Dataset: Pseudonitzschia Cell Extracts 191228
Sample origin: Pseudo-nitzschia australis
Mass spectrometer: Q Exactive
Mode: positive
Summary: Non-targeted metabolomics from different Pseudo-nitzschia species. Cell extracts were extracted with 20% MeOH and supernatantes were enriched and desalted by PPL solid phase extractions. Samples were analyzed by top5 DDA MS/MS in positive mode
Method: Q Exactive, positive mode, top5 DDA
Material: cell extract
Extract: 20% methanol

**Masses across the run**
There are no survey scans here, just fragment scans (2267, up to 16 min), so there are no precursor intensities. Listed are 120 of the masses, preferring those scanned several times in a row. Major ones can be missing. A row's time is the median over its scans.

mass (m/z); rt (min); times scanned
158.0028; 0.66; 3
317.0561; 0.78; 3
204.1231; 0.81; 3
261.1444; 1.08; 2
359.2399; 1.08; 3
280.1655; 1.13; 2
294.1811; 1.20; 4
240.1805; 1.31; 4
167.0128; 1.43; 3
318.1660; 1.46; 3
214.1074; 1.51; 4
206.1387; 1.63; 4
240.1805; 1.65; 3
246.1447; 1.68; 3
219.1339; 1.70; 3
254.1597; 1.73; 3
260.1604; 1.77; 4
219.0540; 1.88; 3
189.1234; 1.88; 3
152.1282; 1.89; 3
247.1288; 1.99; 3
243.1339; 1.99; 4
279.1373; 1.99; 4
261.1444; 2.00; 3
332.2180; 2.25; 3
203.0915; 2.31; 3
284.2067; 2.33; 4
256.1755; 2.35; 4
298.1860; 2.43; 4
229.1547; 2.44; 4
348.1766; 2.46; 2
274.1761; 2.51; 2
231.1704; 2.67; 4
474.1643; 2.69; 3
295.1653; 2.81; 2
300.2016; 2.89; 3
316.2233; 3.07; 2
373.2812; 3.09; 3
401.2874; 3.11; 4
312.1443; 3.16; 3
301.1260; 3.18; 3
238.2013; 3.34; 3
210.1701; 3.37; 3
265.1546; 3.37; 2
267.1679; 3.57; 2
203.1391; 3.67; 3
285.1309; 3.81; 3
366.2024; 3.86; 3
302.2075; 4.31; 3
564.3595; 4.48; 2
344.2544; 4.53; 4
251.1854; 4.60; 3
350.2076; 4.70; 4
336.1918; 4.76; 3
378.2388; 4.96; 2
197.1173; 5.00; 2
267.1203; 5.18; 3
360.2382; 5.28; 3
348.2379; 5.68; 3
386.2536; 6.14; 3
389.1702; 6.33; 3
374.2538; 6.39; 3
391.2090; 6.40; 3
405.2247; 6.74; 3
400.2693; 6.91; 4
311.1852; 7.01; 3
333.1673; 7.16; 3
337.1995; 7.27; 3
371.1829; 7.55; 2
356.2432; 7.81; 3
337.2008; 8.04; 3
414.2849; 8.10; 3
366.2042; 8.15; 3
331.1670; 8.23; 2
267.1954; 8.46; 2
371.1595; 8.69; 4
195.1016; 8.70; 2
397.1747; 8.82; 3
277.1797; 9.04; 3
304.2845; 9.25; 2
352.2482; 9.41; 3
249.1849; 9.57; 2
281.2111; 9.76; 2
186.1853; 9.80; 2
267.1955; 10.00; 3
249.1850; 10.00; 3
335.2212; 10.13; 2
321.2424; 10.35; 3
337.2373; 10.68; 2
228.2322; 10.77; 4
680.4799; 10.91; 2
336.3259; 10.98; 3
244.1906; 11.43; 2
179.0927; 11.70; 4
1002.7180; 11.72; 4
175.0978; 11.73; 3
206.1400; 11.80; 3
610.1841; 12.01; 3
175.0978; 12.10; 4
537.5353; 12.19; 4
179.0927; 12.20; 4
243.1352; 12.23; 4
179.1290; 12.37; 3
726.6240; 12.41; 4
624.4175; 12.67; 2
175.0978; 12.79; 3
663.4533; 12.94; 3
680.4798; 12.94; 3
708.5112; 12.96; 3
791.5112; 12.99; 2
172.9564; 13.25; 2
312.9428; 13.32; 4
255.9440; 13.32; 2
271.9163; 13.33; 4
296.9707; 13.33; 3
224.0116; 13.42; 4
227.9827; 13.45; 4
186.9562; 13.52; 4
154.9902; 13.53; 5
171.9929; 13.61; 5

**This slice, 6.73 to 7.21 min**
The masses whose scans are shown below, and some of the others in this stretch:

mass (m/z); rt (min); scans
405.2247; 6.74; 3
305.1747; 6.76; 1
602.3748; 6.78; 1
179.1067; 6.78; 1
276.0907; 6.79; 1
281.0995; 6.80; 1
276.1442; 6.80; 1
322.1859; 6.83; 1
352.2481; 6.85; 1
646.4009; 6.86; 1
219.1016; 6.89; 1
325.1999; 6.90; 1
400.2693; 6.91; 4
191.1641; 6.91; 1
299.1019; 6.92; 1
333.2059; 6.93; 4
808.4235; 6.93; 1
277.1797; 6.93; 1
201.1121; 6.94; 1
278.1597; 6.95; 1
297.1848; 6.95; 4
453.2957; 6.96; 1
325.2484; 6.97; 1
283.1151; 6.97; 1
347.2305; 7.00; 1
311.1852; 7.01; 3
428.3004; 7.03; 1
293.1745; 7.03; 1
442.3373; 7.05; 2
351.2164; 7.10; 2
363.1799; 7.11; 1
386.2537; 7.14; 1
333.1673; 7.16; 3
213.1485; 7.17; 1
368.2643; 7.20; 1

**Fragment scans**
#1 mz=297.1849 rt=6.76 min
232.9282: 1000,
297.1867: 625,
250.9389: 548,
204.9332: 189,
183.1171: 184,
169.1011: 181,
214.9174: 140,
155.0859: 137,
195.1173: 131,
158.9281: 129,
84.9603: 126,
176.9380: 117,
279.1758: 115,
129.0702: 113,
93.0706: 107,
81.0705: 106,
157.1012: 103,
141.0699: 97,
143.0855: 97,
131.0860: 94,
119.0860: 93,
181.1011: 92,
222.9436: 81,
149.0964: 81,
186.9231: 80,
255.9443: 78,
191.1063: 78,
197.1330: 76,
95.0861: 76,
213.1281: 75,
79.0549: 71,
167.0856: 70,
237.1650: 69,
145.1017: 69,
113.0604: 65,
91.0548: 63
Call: Ion formula probably C20H25O2+. Much of the strong signal is not assigned to this ion.

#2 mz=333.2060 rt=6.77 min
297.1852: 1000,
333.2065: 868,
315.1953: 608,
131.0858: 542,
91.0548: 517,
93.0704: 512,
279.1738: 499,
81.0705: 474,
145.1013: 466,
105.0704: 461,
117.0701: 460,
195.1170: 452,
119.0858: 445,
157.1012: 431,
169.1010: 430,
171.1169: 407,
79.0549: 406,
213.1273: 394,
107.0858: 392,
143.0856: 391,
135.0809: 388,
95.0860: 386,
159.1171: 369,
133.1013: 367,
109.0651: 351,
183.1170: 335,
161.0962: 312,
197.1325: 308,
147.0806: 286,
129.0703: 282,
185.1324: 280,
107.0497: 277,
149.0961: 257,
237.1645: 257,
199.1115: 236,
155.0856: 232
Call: The ion is C20H29O4+. Estimated probability 1.00.
Peak assignments: 333.2065 C20H29O4+ (precursor); 315.1953 C20H27O3+ loss of H2O; 297.1852 C20H25O2+ loss of 2 H2O; 237.1645 C18H21+; 213.1273 C15H17O+; 199.1115 C14H15O+; 197.1325 C15H17+; 185.1324 C14H17+; 183.1170 C14H15+; 171.1169 C13H15+; 169.1010 C13H13+; 161.0962 C11H13O+; 159.1171 C12H15+; 157.1012 C12H13+; 155.0856 C12H11+; 149.0961 C10H13O+; 147.0806 C10H11O+; 145.1013 C11H13+; 143.0856 C11H11+; 135.0809 C9H11O+; 133.1013 C10H13+; 131.0858 C10H11+; 129.0703 C10H9+; 119.0858 C9H11+; 117.0701 C9H9+; 109.0651 C7H9O+; 107.0858 C8H11+; 107.0497 C7H7O+; 105.0704 C8H9+; 95.0860 C7H11+; 93.0704 C7H9+; 91.0548 C7H7+; 81.0705 C6H9+; 79.0549 C6H7+

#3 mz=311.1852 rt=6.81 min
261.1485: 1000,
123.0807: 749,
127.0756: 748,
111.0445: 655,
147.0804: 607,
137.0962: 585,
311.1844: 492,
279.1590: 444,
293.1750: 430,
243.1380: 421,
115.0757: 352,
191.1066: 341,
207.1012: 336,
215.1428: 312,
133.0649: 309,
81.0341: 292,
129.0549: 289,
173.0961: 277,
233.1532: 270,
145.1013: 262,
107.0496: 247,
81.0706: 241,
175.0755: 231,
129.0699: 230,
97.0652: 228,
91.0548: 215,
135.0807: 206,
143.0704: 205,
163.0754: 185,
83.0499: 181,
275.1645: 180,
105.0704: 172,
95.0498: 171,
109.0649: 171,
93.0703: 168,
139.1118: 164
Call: The ion is C17H27O5+. Estimated probability 0.99.
Peak assignments: 311.1844 C17H27O5+ (precursor); 293.1750 C17H25O4+ loss of H2O; 279.1590 C16H23O4+ loss of CH4O; 275.1645 C17H23O3+ loss of 2 H2O; 261.1485 C16H21O3+; 243.1380 C16H19O2+; 233.1532 C15H21O2+ loss of C2H6O3; 215.1428 C15H19O+; 207.1012 C12H15O3+; 191.1066 C12H15O2+; 163.0754 C10H11O2+; 147.0804 C10H11O+; 145.1013 C11H13+; 143.0704 C7H11O3+; 139.1118 C9H15O+; 137.0962 C9H13O+; 135.0807 C9H11O+; 133.0649 C9H9O+; 129.0699 C10H9+; 129.0549 C6H9O3+; 127.0756 C7H11O2+; 123.0807 C8H11O+; 115.0757 C6H11O2+; 111.0445 C6H7O2+; 109.0649 C7H9O+; 107.0496 C7H7O+; 105.0704 C8H9+; 97.0652 C6H9O+; 95.0498 C6H7O+; 93.0703 C7H9+; 91.0548 C7H7+; 83.0499 C5H7O+; 81.0706 C6H9+; 81.0341 C5H5O+

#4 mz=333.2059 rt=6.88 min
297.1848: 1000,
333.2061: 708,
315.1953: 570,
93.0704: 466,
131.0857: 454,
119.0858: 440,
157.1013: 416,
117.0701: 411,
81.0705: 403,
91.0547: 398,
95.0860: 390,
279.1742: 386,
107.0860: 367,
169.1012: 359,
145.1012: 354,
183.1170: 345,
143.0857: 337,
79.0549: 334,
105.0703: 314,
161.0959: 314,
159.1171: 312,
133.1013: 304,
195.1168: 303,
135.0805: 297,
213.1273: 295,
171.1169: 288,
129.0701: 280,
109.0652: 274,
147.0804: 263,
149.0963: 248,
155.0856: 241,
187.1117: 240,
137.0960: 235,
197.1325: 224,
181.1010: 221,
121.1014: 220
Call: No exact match. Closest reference: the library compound, CC12CC(O)C(O)CC1CCC1=C2CC(=O)C2(C)CC(=O)CC12 ([M+H]+ 319.1904), shifted by +14.0157 (+CH2). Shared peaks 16, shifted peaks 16. So [M+H]+ of C20H28O4. Treat the relationship as a lead only.
Peak assignments: 333.2061 C20H29O4+ (precursor); 315.1953 C20H27O3+ loss of H2O; 297.1848 C20H25O2+ loss of 2 H2O; 279.1742 C20H23O+ loss of 3 H2O; 197.1325 C15H17+; 187.1117 C13H15O+; 183.1170 C14H15+; 181.1010 C14H13+; 171.1169 C13H15+; 169.1012 C13H13+; 161.0959 C11H13O+; 159.1171 C12H15+; 157.1013 C12H13+; 155.0856 C12H11+; 149.0963 C10H13O+; 145.1012 C11H13+; 143.0857 C11H11+; 137.0960 C9H13O+; 135.0805 C9H11O+; 133.1013 C10H13+; 131.0857 C10H11+; 129.0701 C10H9+; 121.1014 C9H13+; 119.0858 C9H11+; 117.0701 C9H9+; 109.0652 C7H9O+; 107.0860 C8H11+; 105.0703 C8H9+; 95.0860 C7H11+; 93.0704 C7H9+; 91.0547 C7H7+; 81.0705 C6H9+; 79.0549 C6H7+

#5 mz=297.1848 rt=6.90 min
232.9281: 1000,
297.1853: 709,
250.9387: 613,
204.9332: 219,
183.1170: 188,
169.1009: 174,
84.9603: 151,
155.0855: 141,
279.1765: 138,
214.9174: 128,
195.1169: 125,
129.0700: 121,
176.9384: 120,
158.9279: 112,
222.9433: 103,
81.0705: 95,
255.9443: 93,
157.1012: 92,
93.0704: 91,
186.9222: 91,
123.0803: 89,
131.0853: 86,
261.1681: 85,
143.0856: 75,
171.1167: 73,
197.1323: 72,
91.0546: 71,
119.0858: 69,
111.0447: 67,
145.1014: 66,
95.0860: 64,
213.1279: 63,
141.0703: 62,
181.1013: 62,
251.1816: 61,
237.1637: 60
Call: Ion formula probably C20H25O2+. Much of the strong signal is not assigned to this ion.

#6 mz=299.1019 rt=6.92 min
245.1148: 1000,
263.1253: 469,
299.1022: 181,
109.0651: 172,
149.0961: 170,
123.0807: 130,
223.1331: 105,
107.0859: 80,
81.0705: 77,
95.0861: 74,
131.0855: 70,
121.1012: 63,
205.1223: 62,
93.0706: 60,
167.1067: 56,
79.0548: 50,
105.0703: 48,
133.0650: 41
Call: Neutral losses: HCl to 263.1253. By mass alone: 149.0961 C10H13O+, 131.0855 C10H11+, 123.0807 C8H11O+, 121.1012 C9H13+, 109.0651 C7H9O+, 107.0859 C8H11+, 95.0861 C7H11+, 81.0705 C6H9+, 79.0548 C6H7+. No formula scored well. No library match.

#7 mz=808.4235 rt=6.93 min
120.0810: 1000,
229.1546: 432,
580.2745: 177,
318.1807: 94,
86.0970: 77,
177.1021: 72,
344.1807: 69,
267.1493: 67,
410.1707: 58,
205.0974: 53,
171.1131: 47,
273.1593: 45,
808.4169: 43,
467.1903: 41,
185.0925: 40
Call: By mass alone: 120.0810 C8H10N+, 86.0970 C5H12N+. Possible markers: 120.0810 (phenylalanine immonium). No formula scored well. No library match.

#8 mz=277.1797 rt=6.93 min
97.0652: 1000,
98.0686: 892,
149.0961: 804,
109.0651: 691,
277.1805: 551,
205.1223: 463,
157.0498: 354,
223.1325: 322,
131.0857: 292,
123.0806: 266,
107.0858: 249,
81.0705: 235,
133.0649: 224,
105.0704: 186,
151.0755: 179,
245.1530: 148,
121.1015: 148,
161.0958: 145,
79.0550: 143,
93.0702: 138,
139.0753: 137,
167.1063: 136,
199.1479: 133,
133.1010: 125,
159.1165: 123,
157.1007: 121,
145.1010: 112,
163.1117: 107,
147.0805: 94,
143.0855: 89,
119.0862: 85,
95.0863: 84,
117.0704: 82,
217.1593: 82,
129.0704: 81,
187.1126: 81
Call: The ion is C17H25O3+. Estimated probability 0.99.
Peak assignments: 277.1805 C17H25O3+ (precursor); 223.1325 C13H19O3+ loss of C4H6; 217.1593 C15H21O+ loss of C2H4O2; 205.1223 C13H17O2+ loss of C4H8O; 199.1479 C15H19+ loss of C2H6O3; 187.1126 C13H15O+ loss of C4H10O2; 167.1063 C10H15O2+; 163.1117 C11H15O+; 161.0958 C11H13O+; 159.1165 C12H15+; 157.1007 C12H13+; 151.0755 C9H11O2+; 149.0961 C10H13O+; 147.0805 C10H11O+; 145.1010 C11H13+; 143.0855 C11H11+; 139.0753 C8H11O2+; 133.1010 C10H13+; 133.0649 C9H9O+; 131.0857 C10H11+; 129.0704 C10H9+; 123.0806 C8H11O+; 121.1015 C9H13+; 119.0862 C9H11+; 117.0704 C9H9+; 109.0651 C7H9O+; 107.0858 C8H11+; 105.0704 C8H9+; 97.0652 C6H9O+; 95.0863 C7H11+; 93.0702 C7H9+; 81.0705 C6H9+; 79.0550 C6H7+

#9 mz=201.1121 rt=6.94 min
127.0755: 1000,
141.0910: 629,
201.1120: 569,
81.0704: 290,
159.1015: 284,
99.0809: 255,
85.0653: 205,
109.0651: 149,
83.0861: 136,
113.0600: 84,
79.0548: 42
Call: The ion is C10H17O4+. Estimated probability 0.99.
Peak assignments: 201.1120 C10H17O4+ (precursor); 159.1015 C8H15O3+ loss of C2H2O; 141.0910 C8H13O2+ loss of C2H4O2; 127.0755 C7H11O2+ loss of C3H6O2; 113.0600 C6H9O2+ loss of C4H8O2; 109.0651 C7H9O+ loss of C3H8O3; 99.0809 C6H11O+; 85.0653 C5H9O+; 83.0861 C6H11+; 81.0704 C6H9+; 79.0548 C6H7+

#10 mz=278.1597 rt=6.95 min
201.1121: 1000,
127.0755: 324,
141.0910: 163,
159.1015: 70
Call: The ion is C12H24NO6+. Estimated probability 0.99.
Peak assignments: 201.1121 C10H17O4+ loss of C2H7NO2; 159.1015 C8H15O3+; 141.0910 C8H13O2+; 127.0755 C7H11O2+

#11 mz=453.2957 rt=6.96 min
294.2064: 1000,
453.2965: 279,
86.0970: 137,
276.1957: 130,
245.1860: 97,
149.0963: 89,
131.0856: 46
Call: Ion formula probably C24H41N2O6+. Estimated probability 0.83.
Peak assignments: 453.2965 C24H41N2O6+ (precursor); 294.2064 C17H28NO3+; 276.1957 C17H26NO2+; 245.1860 C12H25N2O3+; 149.0963 C10H13O+; 131.0856 C10H11+; 86.0970 C5H12N+

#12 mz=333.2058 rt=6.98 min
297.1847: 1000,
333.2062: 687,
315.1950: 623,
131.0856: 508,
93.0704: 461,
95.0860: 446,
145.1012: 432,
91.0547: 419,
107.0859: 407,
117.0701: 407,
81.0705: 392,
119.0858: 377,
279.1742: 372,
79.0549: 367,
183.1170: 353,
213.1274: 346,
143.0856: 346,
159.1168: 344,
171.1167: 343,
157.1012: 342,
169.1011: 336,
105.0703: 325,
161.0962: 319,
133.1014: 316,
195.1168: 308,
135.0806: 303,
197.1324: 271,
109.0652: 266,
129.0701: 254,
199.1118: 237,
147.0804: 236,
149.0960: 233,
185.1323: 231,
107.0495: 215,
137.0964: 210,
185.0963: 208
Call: C20H29O4+; most likely C20H28O4 as [M+H]+. No structure assigned. Estimated probability 0.72.
Peak assignments: 333.2062 C20H29O4+ (precursor); 297.1847 C20H25O2+ loss of 2 H2O; 279.1742 C20H23O+ loss of 3 H2O; 213.1274 C15H17O+; 199.1118 C14H15O+; 197.1324 C15H17+; 185.1323 C14H17+; 185.0963 C13H13O+; 183.1170 C14H15+; 171.1167 C13H15+; 169.1011 C13H13+; 161.0962 C11H13O+; 159.1168 C12H15+; 157.1012 C12H13+; 149.0960 C10H13O+; 147.0804 C10H11O+; 145.1012 C11H13+; 143.0856 C11H11+; 137.0964 C9H13O+; 135.0806 C9H11O+; 133.1014 C10H13+; 131.0856 C10H11+; 129.0701 C10H9+; 119.0858 C9H11+; 117.0701 C9H9+; 109.0652 C7H9O+; 107.0859 C8H11+; 107.0495 C7H7O+; 105.0703 C8H9+; 95.0860 C7H11+; 93.0704 C7H9+; 91.0547 C7H7+; 81.0705 C6H9+; 79.0549 C6H7+

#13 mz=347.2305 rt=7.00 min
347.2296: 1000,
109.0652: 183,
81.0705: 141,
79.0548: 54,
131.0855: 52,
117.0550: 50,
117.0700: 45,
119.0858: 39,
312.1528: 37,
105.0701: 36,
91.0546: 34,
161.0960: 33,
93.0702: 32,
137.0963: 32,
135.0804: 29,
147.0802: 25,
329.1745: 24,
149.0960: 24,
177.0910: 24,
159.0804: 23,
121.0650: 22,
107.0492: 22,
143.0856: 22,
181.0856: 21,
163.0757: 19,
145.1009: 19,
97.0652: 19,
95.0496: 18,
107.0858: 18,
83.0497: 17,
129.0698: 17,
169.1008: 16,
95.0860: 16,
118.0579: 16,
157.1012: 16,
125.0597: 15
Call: By mass alone: 149.0960 C10H13O+, 143.0856 C11H11+, 137.0963 C9H13O+, 135.0804 C9H11O+, 131.0855 C10H11+, 129.0698 C10H9+, 125.0597 C7H9O2+, 121.0650 C8H9O+, 119.0858 C9H11+, 117.0700 C9H9+, 117.0550 C5H9O3+, 109.0652 C7H9O+, 107.0858 C8H11+, 107.0492 C7H7O+, 105.0701 C8H9+, 97.0652 C6H9O+, 95.0860 C7H11+, 95.0496 C6H7O+, 93.0702 C7H9+, 91.0546 C7H7+, 83.0497 C5H7O+, 81.0705 C6H9+, 79.0548 C6H7+. Possible markers: 91.0546 (benzyl or tropylium). No formula scored well. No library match.

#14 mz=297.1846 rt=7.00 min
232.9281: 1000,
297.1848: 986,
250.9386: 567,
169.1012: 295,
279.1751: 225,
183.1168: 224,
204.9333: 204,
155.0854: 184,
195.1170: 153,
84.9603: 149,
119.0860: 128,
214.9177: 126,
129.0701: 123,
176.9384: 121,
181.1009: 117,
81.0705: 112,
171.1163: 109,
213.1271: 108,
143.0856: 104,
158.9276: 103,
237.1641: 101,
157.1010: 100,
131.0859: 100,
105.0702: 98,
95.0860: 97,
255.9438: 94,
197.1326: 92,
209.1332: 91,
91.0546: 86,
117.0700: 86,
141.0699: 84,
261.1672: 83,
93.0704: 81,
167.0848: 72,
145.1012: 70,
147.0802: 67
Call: Ion formula probably C20H25O2+.

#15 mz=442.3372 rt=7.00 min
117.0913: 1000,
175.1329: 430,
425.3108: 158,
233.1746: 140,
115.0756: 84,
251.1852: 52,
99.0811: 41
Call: [M+NH4]+ of C21H44O8, probably PPG (7), CC(O)COC(C)COC(C)COC(C)COC(C)COC(C)COC(C)CO. Estimated probability 0.76. Class: Organooxygen compounds.
Ranked candidates for C21H44O8 [M+NH4]+: PPG (7), CC(O)COC(C)COC(C)COC(C)COC(C)COC(C)COC(C)CO (76%); CC(O)COCC(C)OCC(C)OCC(C)OCC(C)OCC(C)OCC(C)O (4%); other (20%)
Peak assignments: 425.3108 C21H45O8+ loss of NH3; 251.1852 C12H27O5+; 233.1746 C12H25O4+; 175.1329 C9H19O3+; 117.0913 C6H13O2+; 115.0756 C6H11O2+; 99.0811 C6H11O+

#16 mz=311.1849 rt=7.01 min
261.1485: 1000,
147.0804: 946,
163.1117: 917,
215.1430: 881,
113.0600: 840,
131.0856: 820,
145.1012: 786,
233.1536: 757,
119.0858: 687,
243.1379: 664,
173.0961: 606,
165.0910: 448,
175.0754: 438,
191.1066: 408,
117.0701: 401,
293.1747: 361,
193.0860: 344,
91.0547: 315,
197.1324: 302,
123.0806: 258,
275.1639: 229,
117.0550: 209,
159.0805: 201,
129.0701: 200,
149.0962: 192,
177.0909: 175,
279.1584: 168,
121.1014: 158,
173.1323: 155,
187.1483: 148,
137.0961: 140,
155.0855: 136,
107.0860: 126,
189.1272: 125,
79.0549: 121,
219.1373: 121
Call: The ion is C17H27O5+. Estimated probability 1.00.
Peak assignments: 293.1747 C17H25O4+ loss of H2O; 275.1639 C17H23O3+ loss of 2 H2O; 261.1485 C16H21O3+; 243.1379 C16H19O2+; 233.1536 C15H21O2+ loss of C2H6O3; 215.1430 C15H19O+; 197.1324 C15H17+; 193.0860 C11H13O3+; 191.1066 C12H15O2+; 189.1272 C13H17O+; 187.1483 C14H19+; 177.0909 C11H13O2+; 173.1323 C13H17+; 165.0910 C10H13O2+; 163.1117 C11H15O+; 159.0805 C11H11O+; 155.0855 C12H11+; 149.0962 C10H13O+; 147.0804 C10H11O+; 145.1012 C11H13+; 137.0961 C9H13O+; 131.0856 C10H11+; 129.0701 C10H9+; 123.0806 C8H11O+; 121.1014 C9H13+; 119.0858 C9H11+; 117.0701 C9H9+; 117.0550 C5H9O3+; 113.0600 C6H9O2+; 107.0860 C8H11+; 91.0547 C7H7+; 79.0549 C6H7+

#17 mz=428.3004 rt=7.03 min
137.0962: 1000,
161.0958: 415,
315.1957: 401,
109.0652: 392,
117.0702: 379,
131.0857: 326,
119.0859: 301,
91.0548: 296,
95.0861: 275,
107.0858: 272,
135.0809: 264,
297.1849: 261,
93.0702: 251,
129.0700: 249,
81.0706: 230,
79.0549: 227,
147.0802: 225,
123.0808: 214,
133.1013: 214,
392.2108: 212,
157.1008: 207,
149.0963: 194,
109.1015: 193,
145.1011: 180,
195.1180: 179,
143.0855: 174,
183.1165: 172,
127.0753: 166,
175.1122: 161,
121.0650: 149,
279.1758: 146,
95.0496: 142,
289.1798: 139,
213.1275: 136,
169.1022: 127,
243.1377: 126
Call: C23H42NO6+; most likely C23H38O6 as [M+NH4]+. No structure assigned. Estimated probability 0.84.
Peak assignments: 315.1957 C20H27O3+; 297.1849 C20H25O2+; 213.1275 C15H17O+; 195.1180 C15H15+; 183.1165 C14H15+; 175.1122 C12H15O+; 169.1022 C13H13+; 161.0958 C11H13O+; 157.1008 C12H13+; 149.0963 C10H13O+; 147.0802 C10H11O+; 145.1011 C11H13+; 143.0855 C11H11+; 137.0962 C9H13O+; 135.0809 C9H11O+; 133.1013 C10H13+; 131.0857 C10H11+; 129.0700 C10H9+; 127.0753 C7H11O2+; 123.0808 C8H11O+; 121.0650 C8H9O+; 119.0859 C9H11+; 117.0702 C9H9+; 109.1015 C8H13+; 109.0652 C7H9O+; 107.0858 C8H11+; 95.0861 C7H11+; 95.0496 C6H7O+; 93.0702 C7H9+; 91.0548 C7H7+; 81.0706 C6H9+; 79.0549 C6H7+

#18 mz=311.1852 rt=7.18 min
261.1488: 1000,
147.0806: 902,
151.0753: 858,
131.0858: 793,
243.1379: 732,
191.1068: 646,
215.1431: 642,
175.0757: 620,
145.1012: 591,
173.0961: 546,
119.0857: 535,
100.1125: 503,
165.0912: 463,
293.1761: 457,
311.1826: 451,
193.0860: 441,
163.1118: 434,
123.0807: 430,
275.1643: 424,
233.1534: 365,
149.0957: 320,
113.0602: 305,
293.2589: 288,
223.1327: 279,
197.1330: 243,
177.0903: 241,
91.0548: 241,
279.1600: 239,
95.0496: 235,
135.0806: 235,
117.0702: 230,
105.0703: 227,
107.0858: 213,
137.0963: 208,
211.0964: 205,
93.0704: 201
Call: The ion is C17H27O5+. Estimated probability 1.00.
Peak assignments: 311.1826 C17H27O5+ (precursor); 293.1761 C17H25O4+ loss of H2O; 279.1600 C16H23O4+ loss of CH4O; 275.1643 C17H23O3+ loss of 2 H2O; 261.1488 C16H21O3+; 243.1379 C16H19O2+; 233.1534 C15H21O2+ loss of C2H6O3; 223.1327 C13H19O3+ loss of C4H8O2; 215.1431 C15H19O+; 211.0964 C11H15O4+; 197.1330 C15H17+; 193.0860 C11H13O3+; 191.1068 C12H15O2+; 165.0912 C10H13O2+; 163.1118 C11H15O+; 151.0753 C9H11O2+; 149.0957 C10H13O+; 147.0806 C10H11O+; 145.1012 C11H13+; 137.0963 C9H13O+; 135.0806 C9H11O+; 131.0858 C10H11+; 123.0807 C8H11O+; 119.0857 C9H11+; 117.0702 C9H9+; 113.0602 C6H9O2+; 107.0858 C8H11+; 105.0703 C8H9+; 95.0496 C6H7O+; 93.0704 C7H9+; 91.0548 C7H7+

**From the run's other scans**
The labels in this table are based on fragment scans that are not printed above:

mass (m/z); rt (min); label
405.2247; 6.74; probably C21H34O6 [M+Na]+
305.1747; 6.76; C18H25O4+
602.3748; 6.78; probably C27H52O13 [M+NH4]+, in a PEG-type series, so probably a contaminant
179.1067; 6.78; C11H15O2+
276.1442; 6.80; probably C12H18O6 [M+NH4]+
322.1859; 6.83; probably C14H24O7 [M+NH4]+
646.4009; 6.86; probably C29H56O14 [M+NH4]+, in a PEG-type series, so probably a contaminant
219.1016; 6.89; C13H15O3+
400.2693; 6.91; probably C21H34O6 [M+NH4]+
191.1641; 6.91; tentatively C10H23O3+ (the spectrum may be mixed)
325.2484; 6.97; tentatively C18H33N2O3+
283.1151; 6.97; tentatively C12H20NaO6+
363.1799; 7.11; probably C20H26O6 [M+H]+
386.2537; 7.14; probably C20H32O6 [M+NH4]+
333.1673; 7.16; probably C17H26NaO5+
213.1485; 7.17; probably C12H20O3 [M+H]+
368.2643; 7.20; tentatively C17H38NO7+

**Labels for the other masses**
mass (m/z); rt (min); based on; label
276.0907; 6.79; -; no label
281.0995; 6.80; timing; probably [M+Na]+ of the molecule that gives 276.1442 (C12H18O6)
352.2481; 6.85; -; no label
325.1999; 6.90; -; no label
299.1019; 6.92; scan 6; no label
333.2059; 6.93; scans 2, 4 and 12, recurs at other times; probably C20H28O4 [M+H]+ (perhaps background, or a peak's tail)
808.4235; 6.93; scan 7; no label
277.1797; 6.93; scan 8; C17H25O3+
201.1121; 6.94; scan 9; C10H17O4+
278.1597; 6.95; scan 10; C12H24NO6+
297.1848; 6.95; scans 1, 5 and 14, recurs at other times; tentatively C20H25O2+ (the spectrum may be mixed) (perhaps background, or a peak's tail)
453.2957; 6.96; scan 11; tentatively C24H41N2O6+
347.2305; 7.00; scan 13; no label
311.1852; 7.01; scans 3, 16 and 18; C17H27O5+
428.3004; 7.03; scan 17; probably C23H38O6 [M+NH4]+
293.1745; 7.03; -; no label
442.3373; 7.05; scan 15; likely PPG (7), C21H44O8 [M+NH4]+, usually a lab contaminant
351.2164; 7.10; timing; probably [M+H-H2O]+ of the molecule that gives 386.2537 (C20H32O6)

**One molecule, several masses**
- At 6.80 min, 2 masses probably come from one molecule, C12H18O6: 276.1442 [M+NH4]+ and 281.0995 [M+Na]+.
- At 7.14 min, 2 masses probably come from one molecule, C20H32O6: 386.2537 [M+NH4]+ and 351.2164 [M+H-H2O]+.